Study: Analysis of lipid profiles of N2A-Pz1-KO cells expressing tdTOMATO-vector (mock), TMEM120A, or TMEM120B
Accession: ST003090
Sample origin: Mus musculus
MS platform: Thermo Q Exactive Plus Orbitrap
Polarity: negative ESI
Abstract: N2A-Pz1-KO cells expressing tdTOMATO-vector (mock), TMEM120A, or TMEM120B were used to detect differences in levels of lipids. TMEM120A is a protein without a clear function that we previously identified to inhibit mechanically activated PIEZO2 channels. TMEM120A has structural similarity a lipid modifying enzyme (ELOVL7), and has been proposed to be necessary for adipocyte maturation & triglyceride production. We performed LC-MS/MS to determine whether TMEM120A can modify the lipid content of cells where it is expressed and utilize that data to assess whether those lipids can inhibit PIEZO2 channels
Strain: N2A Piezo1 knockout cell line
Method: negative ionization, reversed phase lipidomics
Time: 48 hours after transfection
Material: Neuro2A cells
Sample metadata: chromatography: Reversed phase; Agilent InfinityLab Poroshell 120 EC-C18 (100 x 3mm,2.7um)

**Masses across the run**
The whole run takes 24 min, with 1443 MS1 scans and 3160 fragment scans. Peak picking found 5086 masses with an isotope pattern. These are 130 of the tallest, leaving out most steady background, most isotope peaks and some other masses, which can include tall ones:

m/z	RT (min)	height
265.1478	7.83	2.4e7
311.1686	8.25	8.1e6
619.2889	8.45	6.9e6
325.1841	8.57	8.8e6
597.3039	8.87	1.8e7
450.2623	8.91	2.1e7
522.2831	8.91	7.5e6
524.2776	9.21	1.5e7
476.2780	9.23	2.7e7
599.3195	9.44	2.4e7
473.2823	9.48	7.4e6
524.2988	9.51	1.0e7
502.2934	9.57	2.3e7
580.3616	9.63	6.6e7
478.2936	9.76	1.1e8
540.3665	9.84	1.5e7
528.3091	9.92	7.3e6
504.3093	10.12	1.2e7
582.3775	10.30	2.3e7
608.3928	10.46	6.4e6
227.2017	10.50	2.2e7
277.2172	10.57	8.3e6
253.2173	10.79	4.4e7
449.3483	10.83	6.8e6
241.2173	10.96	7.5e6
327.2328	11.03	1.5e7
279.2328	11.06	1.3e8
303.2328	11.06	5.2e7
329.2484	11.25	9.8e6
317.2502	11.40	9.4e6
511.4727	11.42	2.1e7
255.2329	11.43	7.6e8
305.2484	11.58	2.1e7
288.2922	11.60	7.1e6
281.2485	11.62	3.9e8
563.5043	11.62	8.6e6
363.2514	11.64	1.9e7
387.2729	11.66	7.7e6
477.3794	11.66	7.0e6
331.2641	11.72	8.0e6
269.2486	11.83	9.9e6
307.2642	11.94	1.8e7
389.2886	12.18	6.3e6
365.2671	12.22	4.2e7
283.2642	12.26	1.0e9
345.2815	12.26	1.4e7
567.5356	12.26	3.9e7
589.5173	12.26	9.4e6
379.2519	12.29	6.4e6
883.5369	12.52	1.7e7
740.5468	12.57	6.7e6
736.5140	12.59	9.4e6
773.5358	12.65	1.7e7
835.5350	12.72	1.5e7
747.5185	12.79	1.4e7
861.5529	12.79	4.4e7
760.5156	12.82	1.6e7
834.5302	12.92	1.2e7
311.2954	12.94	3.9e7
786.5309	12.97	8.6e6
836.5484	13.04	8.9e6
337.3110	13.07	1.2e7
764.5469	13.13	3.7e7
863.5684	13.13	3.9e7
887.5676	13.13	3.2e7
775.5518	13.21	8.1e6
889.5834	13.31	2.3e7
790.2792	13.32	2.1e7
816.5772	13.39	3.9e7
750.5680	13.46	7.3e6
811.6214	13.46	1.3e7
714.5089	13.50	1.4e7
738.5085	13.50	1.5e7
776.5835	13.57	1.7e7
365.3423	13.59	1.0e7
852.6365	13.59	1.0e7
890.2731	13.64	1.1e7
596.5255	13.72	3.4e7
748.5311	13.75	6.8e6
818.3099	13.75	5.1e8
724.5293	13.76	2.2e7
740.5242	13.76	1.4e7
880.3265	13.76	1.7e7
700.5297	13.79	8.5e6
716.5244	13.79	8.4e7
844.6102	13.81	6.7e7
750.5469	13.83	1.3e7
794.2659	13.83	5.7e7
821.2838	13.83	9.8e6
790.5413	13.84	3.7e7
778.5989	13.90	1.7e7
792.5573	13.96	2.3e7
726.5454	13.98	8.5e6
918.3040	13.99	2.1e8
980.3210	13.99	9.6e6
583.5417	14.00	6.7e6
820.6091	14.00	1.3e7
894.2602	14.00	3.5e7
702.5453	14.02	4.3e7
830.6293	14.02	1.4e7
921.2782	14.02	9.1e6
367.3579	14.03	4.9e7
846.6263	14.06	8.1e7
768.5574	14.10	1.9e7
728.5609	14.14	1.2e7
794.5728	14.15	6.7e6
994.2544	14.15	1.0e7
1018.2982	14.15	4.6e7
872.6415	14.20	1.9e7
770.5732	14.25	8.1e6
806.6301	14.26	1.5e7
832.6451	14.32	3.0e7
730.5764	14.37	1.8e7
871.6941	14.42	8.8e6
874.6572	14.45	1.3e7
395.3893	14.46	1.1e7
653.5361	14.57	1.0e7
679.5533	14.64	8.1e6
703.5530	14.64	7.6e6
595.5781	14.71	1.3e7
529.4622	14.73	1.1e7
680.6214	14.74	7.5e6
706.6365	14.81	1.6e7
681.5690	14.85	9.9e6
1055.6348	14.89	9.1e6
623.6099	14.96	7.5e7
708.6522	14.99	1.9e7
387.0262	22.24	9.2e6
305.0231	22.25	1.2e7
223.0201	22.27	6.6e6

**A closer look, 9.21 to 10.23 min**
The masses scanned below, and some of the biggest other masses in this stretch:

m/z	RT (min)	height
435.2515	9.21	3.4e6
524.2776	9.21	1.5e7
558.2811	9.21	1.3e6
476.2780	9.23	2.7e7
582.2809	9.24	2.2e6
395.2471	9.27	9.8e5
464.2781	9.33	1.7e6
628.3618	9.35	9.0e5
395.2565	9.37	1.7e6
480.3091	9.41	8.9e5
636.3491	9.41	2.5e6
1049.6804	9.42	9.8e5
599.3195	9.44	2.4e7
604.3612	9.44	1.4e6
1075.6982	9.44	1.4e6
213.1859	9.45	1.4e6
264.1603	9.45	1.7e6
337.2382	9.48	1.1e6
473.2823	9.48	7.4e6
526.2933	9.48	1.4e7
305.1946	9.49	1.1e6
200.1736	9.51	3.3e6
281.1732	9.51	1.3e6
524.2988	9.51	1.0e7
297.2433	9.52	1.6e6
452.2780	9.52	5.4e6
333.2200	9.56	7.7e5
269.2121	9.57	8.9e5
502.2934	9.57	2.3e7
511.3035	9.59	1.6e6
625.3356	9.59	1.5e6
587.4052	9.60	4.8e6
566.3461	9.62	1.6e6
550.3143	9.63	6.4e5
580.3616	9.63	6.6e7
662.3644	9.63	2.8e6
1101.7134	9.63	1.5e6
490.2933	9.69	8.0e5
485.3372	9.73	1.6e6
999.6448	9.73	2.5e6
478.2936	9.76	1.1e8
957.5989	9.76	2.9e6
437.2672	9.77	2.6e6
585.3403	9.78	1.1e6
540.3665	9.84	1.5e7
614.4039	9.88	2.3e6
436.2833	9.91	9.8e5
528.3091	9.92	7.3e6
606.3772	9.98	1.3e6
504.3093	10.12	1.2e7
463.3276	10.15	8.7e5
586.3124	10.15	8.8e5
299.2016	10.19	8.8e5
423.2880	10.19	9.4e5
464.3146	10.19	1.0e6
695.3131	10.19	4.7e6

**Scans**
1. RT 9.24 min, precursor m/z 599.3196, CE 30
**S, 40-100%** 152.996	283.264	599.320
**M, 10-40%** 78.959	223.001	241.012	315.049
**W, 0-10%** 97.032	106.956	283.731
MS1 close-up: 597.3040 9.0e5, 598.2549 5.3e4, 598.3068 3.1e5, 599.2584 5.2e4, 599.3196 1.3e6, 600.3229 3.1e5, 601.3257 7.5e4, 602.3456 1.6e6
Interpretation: Level 3: LPI 18:0 | C27H53O12P | [M-H]-.
Assigned peaks:
  78.959 O3P-
  152.996 C3H6O5P-
  223.001 C6H8O7P-
  241.012 C6H10O8P-
  283.264 C18H35O2-
  315.049 C9H16O10P-
  599.320 C27H52O12P- precursor

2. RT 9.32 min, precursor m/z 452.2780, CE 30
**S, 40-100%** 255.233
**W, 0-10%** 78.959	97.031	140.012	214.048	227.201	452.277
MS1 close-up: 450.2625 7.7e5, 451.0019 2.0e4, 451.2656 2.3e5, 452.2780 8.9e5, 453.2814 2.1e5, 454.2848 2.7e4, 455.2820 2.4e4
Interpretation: Level 3: LPE 16:0 | C21H44NO7P | [M-H]-.
Assigned peaks:
  255.233 C16H31O2- (C5H12NO5P lost)
  452.277 C21H43NO7P- precursor

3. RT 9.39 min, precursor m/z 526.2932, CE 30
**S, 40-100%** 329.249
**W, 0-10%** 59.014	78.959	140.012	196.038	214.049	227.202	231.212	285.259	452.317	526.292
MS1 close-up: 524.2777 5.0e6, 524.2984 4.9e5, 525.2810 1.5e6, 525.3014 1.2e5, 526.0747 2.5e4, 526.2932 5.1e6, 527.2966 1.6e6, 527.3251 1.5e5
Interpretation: lysophosphatidylethanolamine; LPE 22:5; C27H46NO7P; [M-H]-.
Assigned peaks:
  214.049 C5H13NO6P-
  285.259 C21H33-
  329.249 C22H33O2- (C5H12NO5P lost)
  526.292 C27H45NO7P- precursor

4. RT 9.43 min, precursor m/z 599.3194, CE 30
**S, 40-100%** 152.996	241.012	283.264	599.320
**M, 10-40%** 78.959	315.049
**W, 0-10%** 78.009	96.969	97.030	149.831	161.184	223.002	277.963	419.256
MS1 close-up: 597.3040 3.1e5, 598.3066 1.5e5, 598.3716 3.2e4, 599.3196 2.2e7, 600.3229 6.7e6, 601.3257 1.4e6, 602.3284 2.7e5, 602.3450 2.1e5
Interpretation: LPI 18:0, C27H53O12P, [M-H]-; lysophosphatidylinositol by its class-specific fragments.
Assigned peaks:
  78.959 O3P-
  152.996 C3H6O5P-
  241.012 C6H10O8P-
  283.264 C18H35O2-
  315.049 C9H16O10P-
  419.256 C21H40O6P- (C6H12O6 lost)
  599.320 C27H52O12P- precursor

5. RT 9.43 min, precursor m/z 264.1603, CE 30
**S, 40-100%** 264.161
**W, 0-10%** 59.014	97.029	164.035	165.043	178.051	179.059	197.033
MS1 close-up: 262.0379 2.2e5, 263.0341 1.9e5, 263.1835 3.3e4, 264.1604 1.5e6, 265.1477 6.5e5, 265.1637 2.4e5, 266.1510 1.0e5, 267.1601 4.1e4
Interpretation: Ion C15H22NO3-, likely [M-H]- of C15H23NO3; structure open.
Assigned peaks:
  59.014 C2H3O2-
  97.029 C5H5O2- (C10H17NO lost)
  164.035 C8H6NO3- (C7H16 lost)
  165.043 C8H7NO3-•
  178.051 C9H8NO3- (C6H14 lost)
  179.059 C9H9NO3-•
  264.161 C15H22NO3- precursor

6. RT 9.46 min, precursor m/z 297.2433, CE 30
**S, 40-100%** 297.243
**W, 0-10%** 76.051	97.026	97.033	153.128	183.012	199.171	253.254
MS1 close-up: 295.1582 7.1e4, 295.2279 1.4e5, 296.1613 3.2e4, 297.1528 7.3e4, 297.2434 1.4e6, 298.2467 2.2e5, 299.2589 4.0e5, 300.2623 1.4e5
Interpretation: Ion formula C18H33O3-; adduct and structure open.
Assigned peaks:
  153.128 C10H17O- (C8H16O2 lost)
  199.171 C12H23O2- (C6H10O lost)
  253.254 C17H33O- (CO2 lost)
  297.243 C18H33O3- precursor

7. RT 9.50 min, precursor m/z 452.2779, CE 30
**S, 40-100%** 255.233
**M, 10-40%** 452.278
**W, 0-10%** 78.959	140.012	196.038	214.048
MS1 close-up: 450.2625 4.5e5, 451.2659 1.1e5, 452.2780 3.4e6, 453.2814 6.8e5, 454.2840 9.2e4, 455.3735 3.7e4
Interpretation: lysophosphatidylethanolamine; LPE 16:0; C21H44NO7P; [M-H]-.
Assigned peaks:
  196.038 C5H11NO5P-
  255.233 C16H31O2- (C5H12NO5P lost)
  452.278 C21H43NO7P- precursor

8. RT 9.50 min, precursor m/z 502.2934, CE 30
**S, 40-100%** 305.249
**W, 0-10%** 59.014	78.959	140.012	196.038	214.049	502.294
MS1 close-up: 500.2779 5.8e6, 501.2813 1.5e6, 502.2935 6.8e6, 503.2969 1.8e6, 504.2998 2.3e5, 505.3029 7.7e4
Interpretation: Fragments are those of a lysophosphatidylethanolamine. Mass fits LPE 20:3, C25H46NO7P, as [M-H]-.
Assigned peaks:
  305.249 C20H33O2- (C5H12NO5P lost)
  502.294 C25H45NO7P- precursor

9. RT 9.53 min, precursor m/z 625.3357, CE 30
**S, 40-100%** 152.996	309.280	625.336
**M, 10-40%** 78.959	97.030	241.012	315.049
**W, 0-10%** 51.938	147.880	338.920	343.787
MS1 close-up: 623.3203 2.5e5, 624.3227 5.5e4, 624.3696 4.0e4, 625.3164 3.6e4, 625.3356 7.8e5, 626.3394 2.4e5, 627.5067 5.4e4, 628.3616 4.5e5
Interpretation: Lipid: LPI 20:1 (C29H55O12P, [M-H]-).
Assigned peaks:
  78.959 O3P-
  97.030 C5H5O2-
  152.996 C3H6O5P-
  309.280 C20H37O2-
  625.336 C29H54O12P- precursor

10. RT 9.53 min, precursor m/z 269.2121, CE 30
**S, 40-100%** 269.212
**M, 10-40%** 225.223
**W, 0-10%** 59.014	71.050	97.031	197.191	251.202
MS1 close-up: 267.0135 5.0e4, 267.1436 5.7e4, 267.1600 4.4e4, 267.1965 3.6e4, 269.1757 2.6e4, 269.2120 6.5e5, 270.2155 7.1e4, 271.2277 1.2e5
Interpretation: Ion C16H29O3-, likely [M-H]- of C16H30O3; structure open.
Assigned peaks:
  59.014 C2H3O2-
  71.050 C4H7O- (C12H22O2 lost)
  197.191 C13H25O- (C3H4O2 lost)
  225.223 C15H29O- (CO2 lost)
  251.202 C16H27O2- (H2O lost)
  269.212 C16H29O3- precursor
Candidates for C16H30O3 [M-H]-, with the chance of each:
  4-keto palmitic acid, CCCCCCCCCCCCC(=O)CCC(=O)O: 24%
  14-oxohexadecanoic acid, CCC(=O)CCCCCCCCCCCCC(=O)O: 9%
  none of these: 67%

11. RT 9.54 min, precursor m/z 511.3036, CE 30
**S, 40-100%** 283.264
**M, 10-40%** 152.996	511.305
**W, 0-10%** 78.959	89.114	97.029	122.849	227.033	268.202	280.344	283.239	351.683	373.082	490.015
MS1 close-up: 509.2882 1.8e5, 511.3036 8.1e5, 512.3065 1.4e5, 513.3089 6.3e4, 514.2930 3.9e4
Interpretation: Level 3: LPG 18:0 | C24H49O9P | [M-H]-.
Assigned peaks:
  152.996 C3H6O5P-
  283.264 C18H35O2-
  511.305 C24H48O9P- precursor

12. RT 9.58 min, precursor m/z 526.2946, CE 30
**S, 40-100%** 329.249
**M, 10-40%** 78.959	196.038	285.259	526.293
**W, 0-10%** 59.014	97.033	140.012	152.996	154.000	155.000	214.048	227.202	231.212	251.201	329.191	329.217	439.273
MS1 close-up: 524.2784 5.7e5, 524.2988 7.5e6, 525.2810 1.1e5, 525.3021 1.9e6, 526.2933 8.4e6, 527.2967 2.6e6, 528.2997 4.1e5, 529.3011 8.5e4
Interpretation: LPE 22:5, C27H46NO7P, [M-H]-; lysophosphatidylethanolamine by its class-specific fragments.
Assigned peaks:
  78.959 O3P-
  140.012 C2H7NO4P-
  152.996 C3H6O5P-
  196.038 C5H11NO5P-
  214.048 C5H13NO6P-
  285.259 C21H33-
  329.249 C22H33O2- (C5H12NO5P lost)
  526.293 C27H45NO7P- precursor

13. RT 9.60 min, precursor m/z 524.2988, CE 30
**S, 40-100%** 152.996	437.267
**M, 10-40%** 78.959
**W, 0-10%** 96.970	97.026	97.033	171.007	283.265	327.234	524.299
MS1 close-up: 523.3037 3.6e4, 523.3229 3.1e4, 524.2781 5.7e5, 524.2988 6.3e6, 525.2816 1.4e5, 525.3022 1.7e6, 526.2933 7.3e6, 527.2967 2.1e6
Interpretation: [M-H]- of LPS 18:0, C24H48NO9P; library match, given at the level the spectrum supports.
Assigned peaks:
  78.959 O3P-
  152.996 C3H6O5P-
  171.007 C3H8O6P-
  283.265 C18H35O2-
  437.267 C21H42O7P- (C3H5NO2 lost)
  524.299 C24H47NO9P- precursor

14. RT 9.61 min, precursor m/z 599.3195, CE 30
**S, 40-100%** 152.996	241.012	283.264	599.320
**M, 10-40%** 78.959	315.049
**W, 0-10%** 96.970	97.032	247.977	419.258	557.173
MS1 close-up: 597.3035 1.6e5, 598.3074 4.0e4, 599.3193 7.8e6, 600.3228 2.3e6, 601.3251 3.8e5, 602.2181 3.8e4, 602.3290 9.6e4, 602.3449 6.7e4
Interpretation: LPI 18:0, C27H53O12P, [M-H]-; lysophosphatidylinositol by its class-specific fragments. Branching and the place of the chain on the backbone are not determined.
Assigned peaks:
  78.959 O3P-
  152.996 C3H6O5P-
  241.012 C6H10O8P-
  283.264 C18H35O2-
  419.258 C21H40O6P- (C6H12O6 lost)
  599.320 C27H52O12P- precursor

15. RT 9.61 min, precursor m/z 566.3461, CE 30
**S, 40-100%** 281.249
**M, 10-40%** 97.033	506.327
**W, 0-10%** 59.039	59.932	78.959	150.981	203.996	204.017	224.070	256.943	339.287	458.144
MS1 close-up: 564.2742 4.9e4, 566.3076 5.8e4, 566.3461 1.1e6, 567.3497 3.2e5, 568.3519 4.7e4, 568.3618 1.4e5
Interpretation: Fragments are those of a lysophosphatidylcholine. Mass fits LPC 18:1, C26H52NO7P, as [M+HCOO]-. Double-bond position and branching are not determined.
Assigned peaks:
  78.959 O3P-
  224.070 C7H15NO5P-
  281.249 C18H33O2-
  506.327 C25H49NO7P- (C2H4O2 lost)

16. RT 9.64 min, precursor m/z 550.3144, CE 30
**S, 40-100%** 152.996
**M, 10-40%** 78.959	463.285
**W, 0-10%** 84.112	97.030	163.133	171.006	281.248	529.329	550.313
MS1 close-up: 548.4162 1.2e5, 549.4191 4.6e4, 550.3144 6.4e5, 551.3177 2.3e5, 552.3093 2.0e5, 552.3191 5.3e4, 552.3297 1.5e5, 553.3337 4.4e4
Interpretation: Ion C26H49NO9P-, likely [M-H]- of C26H50NO9P; structure open.
Assigned peaks:
  78.959 O3P-
  97.030 C5H5O2-
  152.996 C3H6O5P-
  171.006 C3H8O6P-
  463.285 C23H44O7P- (C3H5NO2 lost)
  550.313 C26H49NO9P- precursor

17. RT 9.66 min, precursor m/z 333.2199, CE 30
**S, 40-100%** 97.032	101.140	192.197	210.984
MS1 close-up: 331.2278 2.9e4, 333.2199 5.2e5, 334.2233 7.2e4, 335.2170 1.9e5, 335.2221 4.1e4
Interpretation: Tentative composition C18H34ClO3-. Another ion of the same compound would help confirm this. Some main peaks are unassigned, so the spectrum may be mixed.

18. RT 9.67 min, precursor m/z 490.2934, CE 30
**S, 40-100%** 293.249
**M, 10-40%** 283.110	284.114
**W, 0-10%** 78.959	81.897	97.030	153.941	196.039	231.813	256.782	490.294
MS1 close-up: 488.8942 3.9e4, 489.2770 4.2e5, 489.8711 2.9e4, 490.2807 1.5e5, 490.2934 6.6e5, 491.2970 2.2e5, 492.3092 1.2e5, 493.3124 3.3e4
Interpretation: Level 3: LPE 19:2 | C24H46NO7P | [M-H]-. Double-bond position and branching are not determined.
Assigned peaks:
  196.039 C5H11NO5P-
  293.249 C19H33O2- (C5H12NO5P lost)
  490.294 C24H45NO7P- precursor

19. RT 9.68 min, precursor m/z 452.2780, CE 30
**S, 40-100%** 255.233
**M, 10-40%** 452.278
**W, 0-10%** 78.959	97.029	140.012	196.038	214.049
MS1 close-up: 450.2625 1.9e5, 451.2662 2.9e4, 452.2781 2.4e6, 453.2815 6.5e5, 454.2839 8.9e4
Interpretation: lysophosphatidylethanolamine; LPE 16:0; C21H44NO7P; [M-H]-.
Assigned peaks:
  196.038 C5H11NO5P-
  255.233 C16H31O2- (C5H12NO5P lost)
  452.278 C21H43NO7P- precursor

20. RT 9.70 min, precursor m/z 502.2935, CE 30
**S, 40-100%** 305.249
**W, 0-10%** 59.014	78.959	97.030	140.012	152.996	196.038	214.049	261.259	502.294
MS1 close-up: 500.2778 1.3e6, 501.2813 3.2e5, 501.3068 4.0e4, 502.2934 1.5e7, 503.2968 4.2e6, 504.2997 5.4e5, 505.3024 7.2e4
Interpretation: [M-H]- of LPE 20:3, C25H46NO7P (rule-based lipid annotation). Double-bond position and branching are not determined.
Assigned peaks:
  196.038 C5H11NO5P-
  305.249 C20H33O2- (C5H12NO5P lost)
  502.294 C25H45NO7P- precursor

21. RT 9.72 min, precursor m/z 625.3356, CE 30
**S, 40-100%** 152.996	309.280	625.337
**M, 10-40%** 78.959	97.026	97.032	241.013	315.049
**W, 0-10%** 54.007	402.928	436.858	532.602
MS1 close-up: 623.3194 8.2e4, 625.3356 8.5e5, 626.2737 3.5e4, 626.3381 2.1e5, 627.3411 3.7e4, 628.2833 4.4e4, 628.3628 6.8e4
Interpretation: LPI 20:1, C29H55O12P, [M-H]-; lysophosphatidylinositol by its class-specific fragments. The chain is known only by its carbons and double bonds.
Assigned peaks:
  78.959 O3P-
  152.996 C3H6O5P-
  309.280 C20H37O2-
  625.337 C29H54O12P- precursor

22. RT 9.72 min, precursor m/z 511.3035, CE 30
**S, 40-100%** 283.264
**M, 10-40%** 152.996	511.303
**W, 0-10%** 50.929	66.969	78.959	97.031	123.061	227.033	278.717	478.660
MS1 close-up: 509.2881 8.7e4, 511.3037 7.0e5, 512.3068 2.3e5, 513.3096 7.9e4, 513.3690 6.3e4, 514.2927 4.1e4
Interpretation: [M-H]- of LPG 18:0, C24H49O9P (rule-based lipid annotation).
Assigned peaks:
  78.959 O3P-
  152.996 C3H6O5P-
  227.033 C6H12O7P-
  283.264 C18H35O2-
  511.303 C24H48O9P- precursor

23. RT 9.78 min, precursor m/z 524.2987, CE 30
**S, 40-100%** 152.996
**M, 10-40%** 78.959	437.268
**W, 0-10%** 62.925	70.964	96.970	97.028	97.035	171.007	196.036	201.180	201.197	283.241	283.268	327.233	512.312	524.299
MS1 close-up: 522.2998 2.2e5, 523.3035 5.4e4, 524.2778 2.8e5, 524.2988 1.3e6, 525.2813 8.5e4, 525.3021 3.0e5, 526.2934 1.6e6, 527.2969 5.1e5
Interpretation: Lipid LPS 18:0 (C24H48NO9P, [M-H]-), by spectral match.
Assigned peaks:
  78.959 O3P-
  152.996 C3H6O5P-
  171.007 C3H8O6P-
  437.268 C21H42O7P- (C3H5NO2 lost)
  524.299 C24H47NO9P- precursor

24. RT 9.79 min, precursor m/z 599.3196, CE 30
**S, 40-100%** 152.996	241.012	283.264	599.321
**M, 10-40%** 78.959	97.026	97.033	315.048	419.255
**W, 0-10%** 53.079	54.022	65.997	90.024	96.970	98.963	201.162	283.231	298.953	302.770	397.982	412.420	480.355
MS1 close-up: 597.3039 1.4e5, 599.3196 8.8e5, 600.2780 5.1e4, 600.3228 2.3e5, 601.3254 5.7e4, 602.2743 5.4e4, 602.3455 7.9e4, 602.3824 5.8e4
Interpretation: Lipid: LPI 18:0 (C27H53O12P, [M-H]-).
Assigned peaks:
  78.959 O3P-
  96.970 H2O4P-
  152.996 C3H6O5P-
  241.012 C6H10O8P-
  283.264 C18H35O2-
  315.048 C9H16O10P-
  419.255 C21H40O6P- (C6H12O6 lost)
  599.321 C27H52O12P- precursor

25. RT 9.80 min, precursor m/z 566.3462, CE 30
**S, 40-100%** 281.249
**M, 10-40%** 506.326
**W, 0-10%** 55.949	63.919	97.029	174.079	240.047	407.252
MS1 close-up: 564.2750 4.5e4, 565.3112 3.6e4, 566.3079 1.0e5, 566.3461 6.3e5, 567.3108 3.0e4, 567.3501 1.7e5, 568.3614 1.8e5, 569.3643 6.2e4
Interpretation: LPC 18:1, C26H52NO7P, [M+HCOO]-; lysophosphatidylcholine by its class-specific fragments.
Assigned peaks:
  97.029 C5H5O2-
  281.249 C18H33O2-
  506.326 C25H49NO7P- (C2H4O2 lost)

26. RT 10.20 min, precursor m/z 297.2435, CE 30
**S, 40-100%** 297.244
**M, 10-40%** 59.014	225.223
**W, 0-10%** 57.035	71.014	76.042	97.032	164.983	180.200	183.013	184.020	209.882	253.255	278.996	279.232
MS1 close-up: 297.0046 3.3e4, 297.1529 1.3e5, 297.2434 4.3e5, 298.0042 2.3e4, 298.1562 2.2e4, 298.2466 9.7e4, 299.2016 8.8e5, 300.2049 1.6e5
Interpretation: [M-H]- of C18H34O3; a weak lead is 5-Ketostearic acid, CCCCCCCCCCCCCC(=O)CCCC(=O)O or something close to it. Likely class: Fatty Acyls.
Assigned peaks:
  57.035 C3H5O-
  59.014 C2H3O2-
  71.014 C3H3O2-
  225.223 C15H29O- (C3H4O2 lost)
  253.255 C17H33O- (CO2 lost)
  279.232 C18H31O2- (H2O lost)
  297.244 C18H33O3- precursor

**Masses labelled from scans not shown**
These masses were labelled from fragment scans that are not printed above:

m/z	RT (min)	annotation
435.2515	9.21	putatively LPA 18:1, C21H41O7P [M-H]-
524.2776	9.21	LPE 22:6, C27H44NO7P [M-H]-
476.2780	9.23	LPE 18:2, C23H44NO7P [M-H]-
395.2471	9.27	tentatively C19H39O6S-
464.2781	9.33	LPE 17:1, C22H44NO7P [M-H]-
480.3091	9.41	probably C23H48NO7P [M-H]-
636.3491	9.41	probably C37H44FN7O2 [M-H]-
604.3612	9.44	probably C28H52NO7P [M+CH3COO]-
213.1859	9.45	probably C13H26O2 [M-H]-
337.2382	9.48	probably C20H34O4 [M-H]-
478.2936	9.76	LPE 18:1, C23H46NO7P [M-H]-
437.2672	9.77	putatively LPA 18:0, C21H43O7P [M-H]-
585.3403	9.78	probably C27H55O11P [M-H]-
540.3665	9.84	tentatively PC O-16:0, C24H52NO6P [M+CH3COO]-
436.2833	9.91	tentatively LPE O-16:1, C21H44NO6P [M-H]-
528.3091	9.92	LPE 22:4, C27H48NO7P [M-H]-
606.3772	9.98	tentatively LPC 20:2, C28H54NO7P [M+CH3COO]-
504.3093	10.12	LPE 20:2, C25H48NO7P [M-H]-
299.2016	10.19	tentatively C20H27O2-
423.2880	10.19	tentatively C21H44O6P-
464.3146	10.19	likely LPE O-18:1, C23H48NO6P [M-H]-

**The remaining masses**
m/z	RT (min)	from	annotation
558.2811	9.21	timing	probably [M-H+CH3COONa]- of the molecule that gives 476.2780 (LPE 18:2)
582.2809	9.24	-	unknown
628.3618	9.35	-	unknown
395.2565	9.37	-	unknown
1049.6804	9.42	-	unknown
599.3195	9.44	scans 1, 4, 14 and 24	LPI 18:0, C27H53O12P [M-H]-
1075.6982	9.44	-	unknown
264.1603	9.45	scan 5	probably C15H23NO3 [M-H]-
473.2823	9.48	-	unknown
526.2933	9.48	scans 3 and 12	LPE 22:5, C27H46NO7P [M-H]-
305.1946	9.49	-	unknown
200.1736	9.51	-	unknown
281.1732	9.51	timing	probably [M-H+HCOONa]- of the molecule that gives 213.1859 (C13H26O2)
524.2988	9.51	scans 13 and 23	putatively LPS 18:0, C24H48NO9P [M-H]-
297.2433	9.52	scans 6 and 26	tentatively 5-Ketostearic acid or an isomer, C18H34O3 [M-H]-
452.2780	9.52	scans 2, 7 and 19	LPE 16:0, C21H44NO7P [M-H]-
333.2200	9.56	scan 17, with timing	probably [M+Cl]- of the molecule that gives 297.2433 (tentatively 5-Ketostearic acid or an isomer)
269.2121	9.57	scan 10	probably C16H30O3 [M-H]-
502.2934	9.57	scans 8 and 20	LPE 20:3, C25H46NO7P [M-H]-
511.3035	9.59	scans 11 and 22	LPG 18:0, C24H49O9P [M-H]-
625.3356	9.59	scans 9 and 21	LPI 20:1, C29H55O12P [M-H]-
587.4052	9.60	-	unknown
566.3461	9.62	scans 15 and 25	LPC 18:1, C26H52NO7P [M+HCOO]-
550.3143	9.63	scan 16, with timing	probably [M+CH3COO]- of the molecule that gives 490.2933 (LPE 19:2)
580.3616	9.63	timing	probably [M+CH3COO]- of the molecule that gives 566.3461 (LPC 18:1)
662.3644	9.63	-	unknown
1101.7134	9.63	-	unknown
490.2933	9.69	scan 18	LPE 19:2, C24H46NO7P [M-H]-
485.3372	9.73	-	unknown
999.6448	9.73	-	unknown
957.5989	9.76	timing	probably [2M-H]- of the molecule that gives 478.2936 (LPE 18:1)
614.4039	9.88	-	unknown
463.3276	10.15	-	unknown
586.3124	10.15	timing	probably [M-H+CH3COONa]- of the molecule that gives 504.3093 (LPE 20:2)
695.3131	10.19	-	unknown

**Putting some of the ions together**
- At 9.23 min, 2 masses probably come from one molecule, LPE 18:2 (C23H44NO7P): 476.2780 [M-H]- and 558.2811 [M-H+CH3COONa]-.
- At 9.45 min, 2 masses probably come from one molecule, C13H26O2: 213.1859 [M-H]- and 281.1732 [M-H+HCOONa]-.
- At 9.52 min, 2 masses probably come from one molecule, tentatively 5-Ketostearic acid or an isomer (C18H34O3): 297.2433 [M-H]- and 333.2200 [M+Cl]-.
- At 9.62 min, 2 masses probably come from one molecule, LPC 18:1 (C26H52NO7P): 566.3461 [M+HCOO]- and 580.3616 [M+CH3COO]-.
- At 9.69 min, 2 masses probably come from one molecule, LPE 19:2 (C24H46NO7P): 490.2933 [M-H]- and 550.3143 [M+CH3COO]-.
- At 9.76 min, 2 masses probably come from one molecule, LPE 18:1 (C23H46NO7P): 478.2936 [M-H]- and 957.5989 [2M-H]-.
- At 10.12 min, 2 masses probably come from one molecule, LPE 20:2 (C25H48NO7P): 504.3093 [M-H]- and 586.3124 [M-H+CH3COONa]-.